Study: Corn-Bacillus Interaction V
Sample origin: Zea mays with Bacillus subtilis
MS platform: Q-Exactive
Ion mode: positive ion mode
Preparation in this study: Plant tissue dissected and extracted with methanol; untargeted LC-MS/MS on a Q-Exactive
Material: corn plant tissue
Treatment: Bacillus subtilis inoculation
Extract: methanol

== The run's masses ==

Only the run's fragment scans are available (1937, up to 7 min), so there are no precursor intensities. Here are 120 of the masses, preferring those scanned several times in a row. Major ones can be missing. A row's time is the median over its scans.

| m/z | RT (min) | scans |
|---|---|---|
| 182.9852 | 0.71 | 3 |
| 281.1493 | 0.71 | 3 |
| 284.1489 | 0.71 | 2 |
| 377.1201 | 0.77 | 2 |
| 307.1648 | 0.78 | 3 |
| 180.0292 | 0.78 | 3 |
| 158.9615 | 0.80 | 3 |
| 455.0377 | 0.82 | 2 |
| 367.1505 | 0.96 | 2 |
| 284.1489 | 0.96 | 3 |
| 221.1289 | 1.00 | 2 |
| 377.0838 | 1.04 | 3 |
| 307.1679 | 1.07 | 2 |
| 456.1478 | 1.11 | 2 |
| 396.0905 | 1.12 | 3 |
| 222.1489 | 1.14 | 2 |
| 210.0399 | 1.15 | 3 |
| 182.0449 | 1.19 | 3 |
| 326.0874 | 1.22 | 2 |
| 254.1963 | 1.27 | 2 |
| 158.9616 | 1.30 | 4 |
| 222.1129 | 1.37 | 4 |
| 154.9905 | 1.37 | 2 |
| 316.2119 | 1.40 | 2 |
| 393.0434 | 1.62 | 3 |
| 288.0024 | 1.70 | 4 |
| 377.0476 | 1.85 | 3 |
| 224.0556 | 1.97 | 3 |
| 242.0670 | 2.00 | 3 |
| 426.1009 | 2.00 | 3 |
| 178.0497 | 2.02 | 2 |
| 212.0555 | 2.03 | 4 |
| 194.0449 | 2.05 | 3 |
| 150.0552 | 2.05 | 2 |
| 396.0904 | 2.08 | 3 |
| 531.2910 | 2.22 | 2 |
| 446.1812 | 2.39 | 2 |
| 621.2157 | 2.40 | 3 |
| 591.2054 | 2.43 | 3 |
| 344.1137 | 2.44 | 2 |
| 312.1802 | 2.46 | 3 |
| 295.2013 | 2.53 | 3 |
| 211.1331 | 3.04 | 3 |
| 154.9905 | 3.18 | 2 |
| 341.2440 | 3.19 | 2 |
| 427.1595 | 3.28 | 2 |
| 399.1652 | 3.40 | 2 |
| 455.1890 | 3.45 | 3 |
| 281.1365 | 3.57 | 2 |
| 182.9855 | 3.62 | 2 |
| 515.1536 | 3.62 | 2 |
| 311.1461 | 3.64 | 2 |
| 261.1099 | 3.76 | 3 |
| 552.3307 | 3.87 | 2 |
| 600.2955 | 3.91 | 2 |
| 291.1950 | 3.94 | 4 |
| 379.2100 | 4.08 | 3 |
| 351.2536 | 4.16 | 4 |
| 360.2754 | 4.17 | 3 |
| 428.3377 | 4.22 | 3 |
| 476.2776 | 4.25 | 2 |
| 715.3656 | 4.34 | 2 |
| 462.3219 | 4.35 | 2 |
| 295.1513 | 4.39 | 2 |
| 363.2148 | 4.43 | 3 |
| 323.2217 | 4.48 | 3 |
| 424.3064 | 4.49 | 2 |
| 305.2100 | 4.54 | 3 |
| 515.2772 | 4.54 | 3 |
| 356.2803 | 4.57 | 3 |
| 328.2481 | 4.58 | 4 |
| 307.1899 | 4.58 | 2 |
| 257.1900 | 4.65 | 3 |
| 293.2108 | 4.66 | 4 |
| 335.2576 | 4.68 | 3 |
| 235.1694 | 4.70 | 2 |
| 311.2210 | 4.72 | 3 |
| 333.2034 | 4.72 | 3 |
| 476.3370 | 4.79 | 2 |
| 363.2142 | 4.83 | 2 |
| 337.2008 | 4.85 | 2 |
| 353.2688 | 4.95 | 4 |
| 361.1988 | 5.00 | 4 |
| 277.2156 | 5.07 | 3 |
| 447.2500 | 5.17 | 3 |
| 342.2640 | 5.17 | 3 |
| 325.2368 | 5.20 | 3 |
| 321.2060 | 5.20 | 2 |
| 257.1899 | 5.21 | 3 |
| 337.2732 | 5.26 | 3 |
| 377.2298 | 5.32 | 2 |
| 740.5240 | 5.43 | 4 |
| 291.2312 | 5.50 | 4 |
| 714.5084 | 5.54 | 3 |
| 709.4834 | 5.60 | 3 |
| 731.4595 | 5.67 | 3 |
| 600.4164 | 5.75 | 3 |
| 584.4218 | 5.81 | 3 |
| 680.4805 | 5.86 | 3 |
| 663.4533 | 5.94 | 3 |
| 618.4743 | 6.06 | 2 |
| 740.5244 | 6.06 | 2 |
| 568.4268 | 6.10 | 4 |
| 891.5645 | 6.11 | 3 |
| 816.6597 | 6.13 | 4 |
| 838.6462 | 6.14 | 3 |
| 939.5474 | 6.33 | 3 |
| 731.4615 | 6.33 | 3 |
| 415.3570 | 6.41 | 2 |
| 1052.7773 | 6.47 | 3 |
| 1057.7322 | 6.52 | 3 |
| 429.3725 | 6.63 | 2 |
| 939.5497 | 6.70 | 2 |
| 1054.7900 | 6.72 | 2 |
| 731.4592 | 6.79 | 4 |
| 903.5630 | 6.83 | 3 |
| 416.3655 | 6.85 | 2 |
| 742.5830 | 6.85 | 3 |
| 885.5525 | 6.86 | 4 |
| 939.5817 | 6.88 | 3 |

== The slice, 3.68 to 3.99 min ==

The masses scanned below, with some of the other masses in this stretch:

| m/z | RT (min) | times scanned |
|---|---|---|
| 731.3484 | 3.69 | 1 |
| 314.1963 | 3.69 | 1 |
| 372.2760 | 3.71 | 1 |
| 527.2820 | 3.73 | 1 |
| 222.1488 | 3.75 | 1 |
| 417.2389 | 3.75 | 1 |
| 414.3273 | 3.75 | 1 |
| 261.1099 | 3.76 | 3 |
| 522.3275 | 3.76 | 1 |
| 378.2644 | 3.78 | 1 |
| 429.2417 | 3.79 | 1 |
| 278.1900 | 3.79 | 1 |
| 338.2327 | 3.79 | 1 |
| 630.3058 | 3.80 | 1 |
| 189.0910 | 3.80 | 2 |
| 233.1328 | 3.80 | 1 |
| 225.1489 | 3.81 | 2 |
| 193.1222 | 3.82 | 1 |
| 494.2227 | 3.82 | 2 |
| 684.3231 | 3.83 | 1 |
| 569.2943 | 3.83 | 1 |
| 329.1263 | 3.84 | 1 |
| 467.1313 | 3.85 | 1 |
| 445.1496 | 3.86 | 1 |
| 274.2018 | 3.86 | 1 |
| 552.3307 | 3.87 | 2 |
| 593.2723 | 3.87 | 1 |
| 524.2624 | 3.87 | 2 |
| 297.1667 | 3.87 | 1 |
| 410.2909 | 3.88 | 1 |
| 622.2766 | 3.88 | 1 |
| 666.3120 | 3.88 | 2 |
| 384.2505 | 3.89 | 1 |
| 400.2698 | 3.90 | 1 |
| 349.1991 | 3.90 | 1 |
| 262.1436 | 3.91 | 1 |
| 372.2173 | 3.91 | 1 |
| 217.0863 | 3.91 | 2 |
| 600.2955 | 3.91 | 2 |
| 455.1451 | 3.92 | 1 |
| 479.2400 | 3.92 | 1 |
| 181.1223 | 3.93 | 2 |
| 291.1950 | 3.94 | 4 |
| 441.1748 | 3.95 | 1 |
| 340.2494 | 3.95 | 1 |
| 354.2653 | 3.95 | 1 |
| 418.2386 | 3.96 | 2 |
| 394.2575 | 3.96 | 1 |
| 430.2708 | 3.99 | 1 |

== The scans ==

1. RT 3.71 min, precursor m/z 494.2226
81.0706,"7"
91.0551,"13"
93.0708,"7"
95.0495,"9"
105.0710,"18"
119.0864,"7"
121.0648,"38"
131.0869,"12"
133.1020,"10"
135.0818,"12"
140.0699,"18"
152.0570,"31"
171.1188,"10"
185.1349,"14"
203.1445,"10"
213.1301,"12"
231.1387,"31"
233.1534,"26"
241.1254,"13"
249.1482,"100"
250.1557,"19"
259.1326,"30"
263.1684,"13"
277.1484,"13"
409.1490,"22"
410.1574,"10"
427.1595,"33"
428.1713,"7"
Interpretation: Small ions: 133.1020 C10H13+, 119.0864 C9H11+, 105.0710 C8H9+, 93.0708 C7H9+, 91.0551 C7H7+, 81.0706 C6H9+.

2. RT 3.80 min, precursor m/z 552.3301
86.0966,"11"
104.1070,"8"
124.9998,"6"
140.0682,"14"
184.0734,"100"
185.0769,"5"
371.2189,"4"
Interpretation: A weak lead: LPC 18:2;O2, C26H50NO9P, [M+H]+.
Peak assignments:
  86.0966 = C5H12N+
  104.1070 = C5H14NO+
  124.9998 = C2H6O4P+
  184.0734 = C5H15NO4P+

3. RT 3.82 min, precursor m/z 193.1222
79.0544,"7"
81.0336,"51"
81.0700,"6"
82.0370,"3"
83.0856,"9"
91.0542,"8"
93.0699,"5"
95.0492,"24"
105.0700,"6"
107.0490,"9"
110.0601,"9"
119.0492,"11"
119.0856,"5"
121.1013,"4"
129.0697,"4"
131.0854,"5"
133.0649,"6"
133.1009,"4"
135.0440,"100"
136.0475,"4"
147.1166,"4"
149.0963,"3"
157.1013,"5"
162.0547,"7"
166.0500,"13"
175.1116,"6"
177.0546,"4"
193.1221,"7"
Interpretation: The ion is C12H17O2+. Possibly formed in the source.
Peak assignments:
  79.0544 = C6H7+
  81.0336 = C5H5O+
  81.0700 = C6H9+
  83.0856 = C6H11+
  91.0542 = C7H7+
  93.0699 = C7H9+
  95.0492 = C6H7O+
  105.0700 = C8H9+
  107.0490 = C7H7O+
  119.0492 = C8H7O+
  119.0856 = C9H11+
  131.0854 = C10H11+
  133.0649 = C9H9O+
  135.0440 = C8H7O2+
  157.1013 = C12H13+
  175.1116 = C12H15O+
  193.1221 = C12H17O2+ (precursor)

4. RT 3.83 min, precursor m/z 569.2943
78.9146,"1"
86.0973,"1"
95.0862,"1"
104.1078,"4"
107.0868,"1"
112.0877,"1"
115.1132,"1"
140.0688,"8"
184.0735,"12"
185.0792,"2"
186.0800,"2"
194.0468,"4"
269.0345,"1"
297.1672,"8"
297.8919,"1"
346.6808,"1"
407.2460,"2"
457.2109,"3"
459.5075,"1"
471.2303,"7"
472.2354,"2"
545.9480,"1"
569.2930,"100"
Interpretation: Small ions: 107.0868 C8H11+, 104.1078 C5H14NO+, 95.0862 C7H11+, 86.0973 C5H12N+.

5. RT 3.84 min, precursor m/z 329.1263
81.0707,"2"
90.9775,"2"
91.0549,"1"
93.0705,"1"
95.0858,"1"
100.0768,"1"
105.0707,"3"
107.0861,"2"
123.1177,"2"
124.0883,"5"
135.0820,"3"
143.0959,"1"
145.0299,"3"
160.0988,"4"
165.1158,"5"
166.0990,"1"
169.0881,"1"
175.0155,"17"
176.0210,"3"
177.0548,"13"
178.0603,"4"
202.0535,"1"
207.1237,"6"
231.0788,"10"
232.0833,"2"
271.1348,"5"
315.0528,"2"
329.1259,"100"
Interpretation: Tentatively O=C(C=Cc1ccc(O)cc1)NCCc1c[nH]c2ccccc12 (C19H18N2O2, [M+Na]+). Another ion of the same compound would help confirm this.
Peak assignments:
  81.0707 = C6H9+
  91.0549 = C7H7+
  93.0705 = C7H9+
  95.0858 = C7H11+
  100.0768 = C5H10NO+
  105.0707 = C8H9+
  107.0861 = C8H11+
  160.0988 = C10H12N2+•
  177.0548 = C11H8NNa+•
  271.1348 = C18H18NNa+•
  329.1259 = C19H18N2NaO2+ (precursor)

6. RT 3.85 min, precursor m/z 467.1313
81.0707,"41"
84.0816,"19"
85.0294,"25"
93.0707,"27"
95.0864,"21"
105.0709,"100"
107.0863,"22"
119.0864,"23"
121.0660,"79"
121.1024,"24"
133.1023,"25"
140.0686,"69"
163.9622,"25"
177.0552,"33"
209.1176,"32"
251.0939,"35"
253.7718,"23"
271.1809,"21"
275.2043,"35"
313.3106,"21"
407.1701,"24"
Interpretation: Small ions: 133.1023 C10H13+, 121.1024 C9H13+, 121.0660 C8H9O+, 119.0864 C9H11+, 107.0863 C8H11+, 105.0709 C8H9+, 95.0864 C7H11+, 93.0707 C7H9+, 85.0294 C4H5O2+, 84.0816 C5H10N+, 81.0707 C6H9+.

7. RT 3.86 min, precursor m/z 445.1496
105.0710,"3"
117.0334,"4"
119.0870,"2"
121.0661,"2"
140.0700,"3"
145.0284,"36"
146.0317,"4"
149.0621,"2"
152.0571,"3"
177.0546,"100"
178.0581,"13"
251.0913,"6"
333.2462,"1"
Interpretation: Tentatively Diferuloyl glycerol, COc1cc(C=CC(=O)OCC(O)COC(=O)C=Cc2ccc(O)c(OC)c2)ccc1O (C23H24O9, [M+H]+). Class: Cinnamic acids and derivatives.
Peak assignments:
  117.0334 = C8H5O+
  145.0284 = C9H5O2+
  177.0546 = C10H9O3+
  251.0913 = C13H15O5+
Ranked candidates for C23H24O9 [M+H]+:
  Diferuloyl glycerol, COc1cc(C=CC(=O)OCC(O)COC(=O)C=Cc2ccc(O)c(OC)c2)ccc1O, p=61%
  1,2-diferuloyl-glycerol, COc1cc(C=CC(=O)OCC(CO)OC(=O)C=Cc2ccc(O)c(OC)c2)ccc1O, p=26%
  none of these, p=13%

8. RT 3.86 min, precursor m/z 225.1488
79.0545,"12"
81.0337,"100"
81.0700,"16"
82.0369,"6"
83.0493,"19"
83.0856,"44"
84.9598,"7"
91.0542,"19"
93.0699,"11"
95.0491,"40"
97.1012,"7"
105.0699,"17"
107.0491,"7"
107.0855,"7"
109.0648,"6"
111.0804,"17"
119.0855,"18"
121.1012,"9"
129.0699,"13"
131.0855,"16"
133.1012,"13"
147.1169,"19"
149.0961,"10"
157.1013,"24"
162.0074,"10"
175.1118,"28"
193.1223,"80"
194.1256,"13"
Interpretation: Ion C13H21O3+, likely [M+H]+ of C13H20O3; structure open.
Peak assignments:
  79.0545 = C6H7+
  81.0337 = C5H5O+
  81.0700 = C6H9+
  83.0493 = C5H7O+
  83.0856 = C6H11+
  91.0542 = C7H7+
  93.0699 = C7H9+
  95.0491 = C6H7O+
  97.1012 = C7H13+
  105.0699 = C8H9+
  107.0491 = C7H7O+
  107.0855 = C8H11+
  109.0648 = C7H9O+
  111.0804 = C7H11O+
  119.0855 = C9H11+
  121.1012 = C9H13+
  129.0699 = C10H9+
  131.0855 = C10H11+
  133.1012 = C10H13+
  147.1169 = C11H15+
  149.0961 = C10H13O+
  157.1013 = C12H13+
  175.1118 = C12H15O+
  193.1223 = C12H17O2+
Ranked candidates for C13H20O3 [M+H]+:
  methyl 8-(furan-2-yl)octanoate, COC(=O)CCCCCCCc1ccco1, p=35%
  none of these, p=65%

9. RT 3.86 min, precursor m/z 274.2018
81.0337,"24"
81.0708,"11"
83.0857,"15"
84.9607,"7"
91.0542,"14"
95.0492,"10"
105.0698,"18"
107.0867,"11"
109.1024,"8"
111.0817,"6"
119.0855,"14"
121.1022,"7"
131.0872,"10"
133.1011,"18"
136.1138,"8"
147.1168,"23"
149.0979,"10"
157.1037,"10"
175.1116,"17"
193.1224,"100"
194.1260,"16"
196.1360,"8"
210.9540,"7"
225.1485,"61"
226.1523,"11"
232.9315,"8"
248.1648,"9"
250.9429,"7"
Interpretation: Ion C14H28NO4+, likely [M+NH4]+ of C14H24O4; structure open.
Peak assignments:
  81.0337 = C5H5O+
  81.0708 = C6H9+
  83.0857 = C6H11+
  91.0542 = C7H7+
  95.0492 = C6H7O+
  105.0698 = C8H9+
  107.0867 = C8H11+
  109.1024 = C8H13+
  119.0855 = C9H11+
  121.1022 = C9H13+
  133.1011 = C10H13+
  147.1168 = C11H15+
  175.1116 = C12H15O+
  193.1224 = C12H17O2+
  225.1485 = C13H21O3+
Ranked candidates for C14H24O4 [M+NH4]+:
  methyl 7-(2-methoxy-5-oxocyclopentyl)heptanoate, COC(=O)CCCCCCC1C(=O)CCC1OC, p=21%
  dimethyl (E)-dodec-2-enedioate, COC(=O)C=CCCCCCCCCC(=O)OC, p=9%
  none of these, p=70%

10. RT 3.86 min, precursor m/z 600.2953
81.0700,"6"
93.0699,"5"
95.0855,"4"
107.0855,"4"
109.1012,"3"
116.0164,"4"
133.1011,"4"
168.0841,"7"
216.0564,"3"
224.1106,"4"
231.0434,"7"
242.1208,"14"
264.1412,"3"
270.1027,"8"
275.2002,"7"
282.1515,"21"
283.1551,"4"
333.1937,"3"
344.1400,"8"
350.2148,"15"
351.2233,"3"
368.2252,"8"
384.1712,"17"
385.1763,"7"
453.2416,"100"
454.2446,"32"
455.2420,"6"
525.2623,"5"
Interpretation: Tentative composition C28H46N3O9S+. This scan alone may not settle the call.
Peak assignments:
  81.0700 = C6H9+
  93.0699 = C7H9+
  95.0855 = C7H11+
  107.0855 = C8H11+
  168.0841 = C9H14NS+
  242.1208 = C12H20NO2S+
  275.2002 = C18H27O2+
  282.1515 = C15H24NO2S+
  525.2623 = C26H41N2O7S+

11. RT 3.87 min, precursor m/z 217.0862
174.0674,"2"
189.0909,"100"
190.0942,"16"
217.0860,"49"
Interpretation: Tentative composition C13H13O3+.
Peak assignments:
  189.0909 = C12H13O2+
  217.0860 = C13H13O3+ (precursor)

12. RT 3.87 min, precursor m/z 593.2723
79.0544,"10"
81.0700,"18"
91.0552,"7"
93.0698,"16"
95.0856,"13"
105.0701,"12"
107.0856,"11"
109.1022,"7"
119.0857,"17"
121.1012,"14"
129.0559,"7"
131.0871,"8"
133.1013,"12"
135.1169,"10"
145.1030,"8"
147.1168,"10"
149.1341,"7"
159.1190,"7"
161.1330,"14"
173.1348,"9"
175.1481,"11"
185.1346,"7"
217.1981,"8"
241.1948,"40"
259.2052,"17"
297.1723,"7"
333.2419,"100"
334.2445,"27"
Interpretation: Probably LPI 18:4, C27H45O12P, as [M+H]+.
Peak assignments:
  79.0544 = C6H7+
  81.0700 = C6H9+
  91.0552 = C7H7+
  93.0698 = C7H9+
  95.0856 = C7H11+
  105.0701 = C8H9+
  107.0856 = C8H11+
  109.1022 = C8H13+
  119.0857 = C9H11+
  121.1012 = C9H13+
  133.1013 = C10H13+
  135.1169 = C10H15+
  147.1168 = C11H15+
  161.1330 = C12H17+
  175.1481 = C13H19+
  241.1948 = C18H25+
  259.2052 = C18H27O+
  333.2419 = C21H33O3+

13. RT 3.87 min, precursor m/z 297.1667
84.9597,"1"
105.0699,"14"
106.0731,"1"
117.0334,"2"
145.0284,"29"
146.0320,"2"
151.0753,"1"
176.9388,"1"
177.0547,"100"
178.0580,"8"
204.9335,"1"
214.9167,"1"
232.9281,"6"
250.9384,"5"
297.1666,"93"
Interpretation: Reads as inorganic or metal-containing ion. This scan alone may not settle the call.

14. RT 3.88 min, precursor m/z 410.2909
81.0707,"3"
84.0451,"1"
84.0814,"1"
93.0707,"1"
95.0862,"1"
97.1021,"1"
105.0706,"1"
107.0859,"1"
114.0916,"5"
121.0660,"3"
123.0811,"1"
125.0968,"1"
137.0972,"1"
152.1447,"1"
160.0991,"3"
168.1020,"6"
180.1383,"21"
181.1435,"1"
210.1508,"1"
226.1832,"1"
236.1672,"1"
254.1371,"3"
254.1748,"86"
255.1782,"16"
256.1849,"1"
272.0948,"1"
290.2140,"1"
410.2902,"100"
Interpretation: Tentative composition C23H40NO5+. This scan alone may not settle the call.
Peak assignments:
  114.0916 = C6H12NO+
  168.1020 = C9H14NO2+
  180.1383 = C11H18NO+
  254.1748 = C14H24NO3+
  410.2902 = C23H40NO5+ (precursor)

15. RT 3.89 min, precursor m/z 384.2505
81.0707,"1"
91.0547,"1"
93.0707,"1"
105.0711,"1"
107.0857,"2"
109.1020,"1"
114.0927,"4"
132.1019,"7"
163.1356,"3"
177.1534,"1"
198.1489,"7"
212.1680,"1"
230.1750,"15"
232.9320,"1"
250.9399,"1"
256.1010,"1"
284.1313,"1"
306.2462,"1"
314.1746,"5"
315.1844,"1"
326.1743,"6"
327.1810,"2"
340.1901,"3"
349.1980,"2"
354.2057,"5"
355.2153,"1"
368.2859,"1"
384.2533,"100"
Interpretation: Tentative composition C24H34NO3+.
Peak assignments:
  81.0707 = C6H9+
  105.0711 = C8H9+
  107.0857 = C8H11+
  109.1020 = C8H13+
  132.1019 = C6H14NO2+
  163.1356 = C11H17N+•
  198.1489 = C11H20NO2+
  230.1750 = C12H24NO3+
  314.1746 = C19H24NO3+
  326.1743 = C20H24NO3+
  327.1810 = C20H25NO3+•
  340.1901 = C21H26NO3+
  354.2057 = C22H28NO3+
  384.2533 = C24H34NO3+ (precursor)

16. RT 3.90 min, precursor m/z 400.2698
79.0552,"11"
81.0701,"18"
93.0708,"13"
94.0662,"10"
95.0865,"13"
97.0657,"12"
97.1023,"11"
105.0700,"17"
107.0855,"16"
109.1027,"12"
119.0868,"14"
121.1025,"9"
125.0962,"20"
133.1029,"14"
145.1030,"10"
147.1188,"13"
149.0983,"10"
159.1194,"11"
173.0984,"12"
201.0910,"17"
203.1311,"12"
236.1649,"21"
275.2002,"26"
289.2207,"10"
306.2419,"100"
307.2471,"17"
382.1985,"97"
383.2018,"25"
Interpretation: Tentative composition C21H38NO6+.
Peak assignments:
  79.0552 = C6H7+
  81.0701 = C6H9+
  93.0708 = C7H9+
  95.0865 = C7H11+
  97.0657 = C6H9O+
  97.1023 = C7H13+
  105.0700 = C8H9+
  107.0855 = C8H11+
  125.0962 = C8H13O+
  201.0910 = C13H13O2+
  203.1311 = C13H17NO+•
  236.1649 = C14H22NO2+
  275.2002 = C18H27O2+
  306.2419 = C19H32NO2+

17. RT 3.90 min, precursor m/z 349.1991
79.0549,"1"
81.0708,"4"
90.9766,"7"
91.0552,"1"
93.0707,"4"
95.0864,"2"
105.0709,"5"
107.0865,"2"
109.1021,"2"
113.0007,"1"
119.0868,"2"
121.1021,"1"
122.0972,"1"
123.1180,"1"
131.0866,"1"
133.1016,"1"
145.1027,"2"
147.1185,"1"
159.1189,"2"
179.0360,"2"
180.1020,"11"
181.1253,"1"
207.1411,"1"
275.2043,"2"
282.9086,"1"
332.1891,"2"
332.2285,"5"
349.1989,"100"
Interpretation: Tentative composition C20H29O5+. This scan alone may not settle the call.

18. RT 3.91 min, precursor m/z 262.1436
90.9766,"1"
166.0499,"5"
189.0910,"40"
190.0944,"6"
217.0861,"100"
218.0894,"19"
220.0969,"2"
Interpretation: Tentative composition C15H20NO3+.
Peak assignments:
  166.0499 = C8H8NO3+
  189.0910 = C12H13O2+
  217.0861 = C13H13O3+

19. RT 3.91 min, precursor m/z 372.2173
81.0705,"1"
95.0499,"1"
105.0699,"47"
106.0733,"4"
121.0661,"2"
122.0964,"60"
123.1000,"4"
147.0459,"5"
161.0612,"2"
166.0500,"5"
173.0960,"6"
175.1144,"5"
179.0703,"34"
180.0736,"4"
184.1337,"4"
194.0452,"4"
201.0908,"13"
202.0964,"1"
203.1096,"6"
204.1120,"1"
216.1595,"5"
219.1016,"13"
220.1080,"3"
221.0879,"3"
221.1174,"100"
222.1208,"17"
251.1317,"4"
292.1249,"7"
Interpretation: Small ions: 122.0964 C8H12N+, 105.0699 C8H9+.

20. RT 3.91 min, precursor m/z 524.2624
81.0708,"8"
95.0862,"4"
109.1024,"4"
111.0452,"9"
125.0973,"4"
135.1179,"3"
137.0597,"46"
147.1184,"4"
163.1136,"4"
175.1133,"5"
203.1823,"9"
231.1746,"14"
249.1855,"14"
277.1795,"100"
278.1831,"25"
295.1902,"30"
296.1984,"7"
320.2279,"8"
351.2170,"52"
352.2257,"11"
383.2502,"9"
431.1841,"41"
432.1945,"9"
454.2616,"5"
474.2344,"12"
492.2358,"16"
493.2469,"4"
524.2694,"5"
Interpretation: Mass differences fit CH4O to 492.2358. Small ions: 111.0452 C6H7O2+, 81.0708 C6H9+.

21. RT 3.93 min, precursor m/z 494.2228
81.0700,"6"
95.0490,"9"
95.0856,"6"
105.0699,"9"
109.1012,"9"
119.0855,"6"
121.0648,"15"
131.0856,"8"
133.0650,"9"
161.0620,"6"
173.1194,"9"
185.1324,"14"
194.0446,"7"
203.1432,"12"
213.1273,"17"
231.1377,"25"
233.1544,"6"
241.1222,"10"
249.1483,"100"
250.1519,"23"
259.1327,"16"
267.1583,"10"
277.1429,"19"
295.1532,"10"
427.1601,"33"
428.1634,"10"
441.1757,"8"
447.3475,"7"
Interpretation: Small ions: 131.0856 C10H11+, 119.0855 C9H11+, 109.1012 C8H13+, 105.0699 C8H9+, 95.0856 C7H11+, 81.0700 C6H9+.

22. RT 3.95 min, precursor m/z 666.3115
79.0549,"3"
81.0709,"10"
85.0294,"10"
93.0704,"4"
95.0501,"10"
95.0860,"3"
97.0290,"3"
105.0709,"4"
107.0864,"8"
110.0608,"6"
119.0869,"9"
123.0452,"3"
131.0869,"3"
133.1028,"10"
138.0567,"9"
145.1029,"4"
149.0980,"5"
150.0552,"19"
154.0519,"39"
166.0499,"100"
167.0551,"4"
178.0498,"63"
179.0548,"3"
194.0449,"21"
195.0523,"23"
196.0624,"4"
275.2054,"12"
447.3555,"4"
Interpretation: Small ions: 110.0608 C6H8NO+, 107.0864 C8H11+, 95.0501 C6H7O+, 85.0294 C4H5O2+, 81.0709 C6H9+.

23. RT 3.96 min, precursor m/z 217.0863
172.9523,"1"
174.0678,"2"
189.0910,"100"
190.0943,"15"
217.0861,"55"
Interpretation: Tentative composition C13H13O3+.
Peak assignments:
  189.0910 = C12H13O2+
  217.0861 = C13H13O3+ (precursor)

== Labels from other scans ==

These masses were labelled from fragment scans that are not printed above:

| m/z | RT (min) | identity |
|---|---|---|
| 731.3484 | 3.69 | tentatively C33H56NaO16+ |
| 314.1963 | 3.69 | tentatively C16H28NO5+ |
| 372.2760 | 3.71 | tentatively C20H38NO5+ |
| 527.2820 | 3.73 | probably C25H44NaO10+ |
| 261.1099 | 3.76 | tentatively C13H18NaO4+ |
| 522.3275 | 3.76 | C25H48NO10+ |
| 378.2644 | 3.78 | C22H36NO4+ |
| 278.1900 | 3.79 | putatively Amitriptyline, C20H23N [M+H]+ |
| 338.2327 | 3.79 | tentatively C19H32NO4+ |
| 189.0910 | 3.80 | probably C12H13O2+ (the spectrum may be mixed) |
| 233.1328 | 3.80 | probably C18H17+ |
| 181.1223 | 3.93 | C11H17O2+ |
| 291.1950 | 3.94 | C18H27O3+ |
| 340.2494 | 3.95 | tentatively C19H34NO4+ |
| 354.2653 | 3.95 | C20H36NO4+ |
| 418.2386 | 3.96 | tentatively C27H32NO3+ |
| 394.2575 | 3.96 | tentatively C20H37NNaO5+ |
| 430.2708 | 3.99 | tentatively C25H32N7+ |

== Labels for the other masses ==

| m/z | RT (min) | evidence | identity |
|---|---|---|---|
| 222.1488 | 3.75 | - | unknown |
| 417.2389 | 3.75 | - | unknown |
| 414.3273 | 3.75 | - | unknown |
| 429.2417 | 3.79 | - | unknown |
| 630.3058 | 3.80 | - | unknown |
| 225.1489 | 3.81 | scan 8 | probably C13H20O3 [M+H]+ |
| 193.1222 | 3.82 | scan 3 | C12H17O2+ |
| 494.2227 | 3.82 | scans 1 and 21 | unknown |
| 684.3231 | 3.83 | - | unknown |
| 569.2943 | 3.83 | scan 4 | unknown |
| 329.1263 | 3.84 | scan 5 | tentatively O=C(C=Cc1ccc(O)cc1)NCCc1c[nH]c2ccccc12, C19H18N2O2 [M+Na]+ |
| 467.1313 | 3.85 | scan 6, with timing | probably [M+Na]+ of the molecule that gives 445.1496 (tentatively Diferuloyl glycerol) |
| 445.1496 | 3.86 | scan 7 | tentatively Diferuloyl glycerol, C23H24O9 [M+H]+ |
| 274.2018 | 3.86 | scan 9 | probably C14H24O4 [M+NH4]+ |
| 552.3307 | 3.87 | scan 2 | tentatively LPC 18:2;O2, C26H50NO9P [M+H]+ |
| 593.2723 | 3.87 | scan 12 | likely LPI 18:4, C27H45O12P [M+H]+ |
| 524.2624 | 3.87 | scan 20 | unknown |
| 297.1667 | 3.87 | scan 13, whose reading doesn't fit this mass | unknown |
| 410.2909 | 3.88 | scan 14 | tentatively C23H40NO5+ |
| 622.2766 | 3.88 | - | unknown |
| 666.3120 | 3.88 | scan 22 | unknown |
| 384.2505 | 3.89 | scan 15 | tentatively C24H34NO3+ |
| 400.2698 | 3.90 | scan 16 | tentatively C21H38NO6+ |
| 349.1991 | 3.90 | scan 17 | tentatively C20H29O5+ |
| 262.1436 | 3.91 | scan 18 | tentatively C15H20NO3+ |
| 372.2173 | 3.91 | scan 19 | unknown |
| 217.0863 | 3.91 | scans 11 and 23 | tentatively C13H13O3+ |
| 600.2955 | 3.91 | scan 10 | tentatively C28H46N3O9S+ |
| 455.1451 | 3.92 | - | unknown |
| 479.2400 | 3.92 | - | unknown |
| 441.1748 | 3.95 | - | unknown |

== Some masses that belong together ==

- At 3.86 min, 2 masses probably come from one molecule, tentatively Diferuloyl glycerol (C23H24O9): 445.1496 [M+H]+ and 467.1313 [M+Na]+.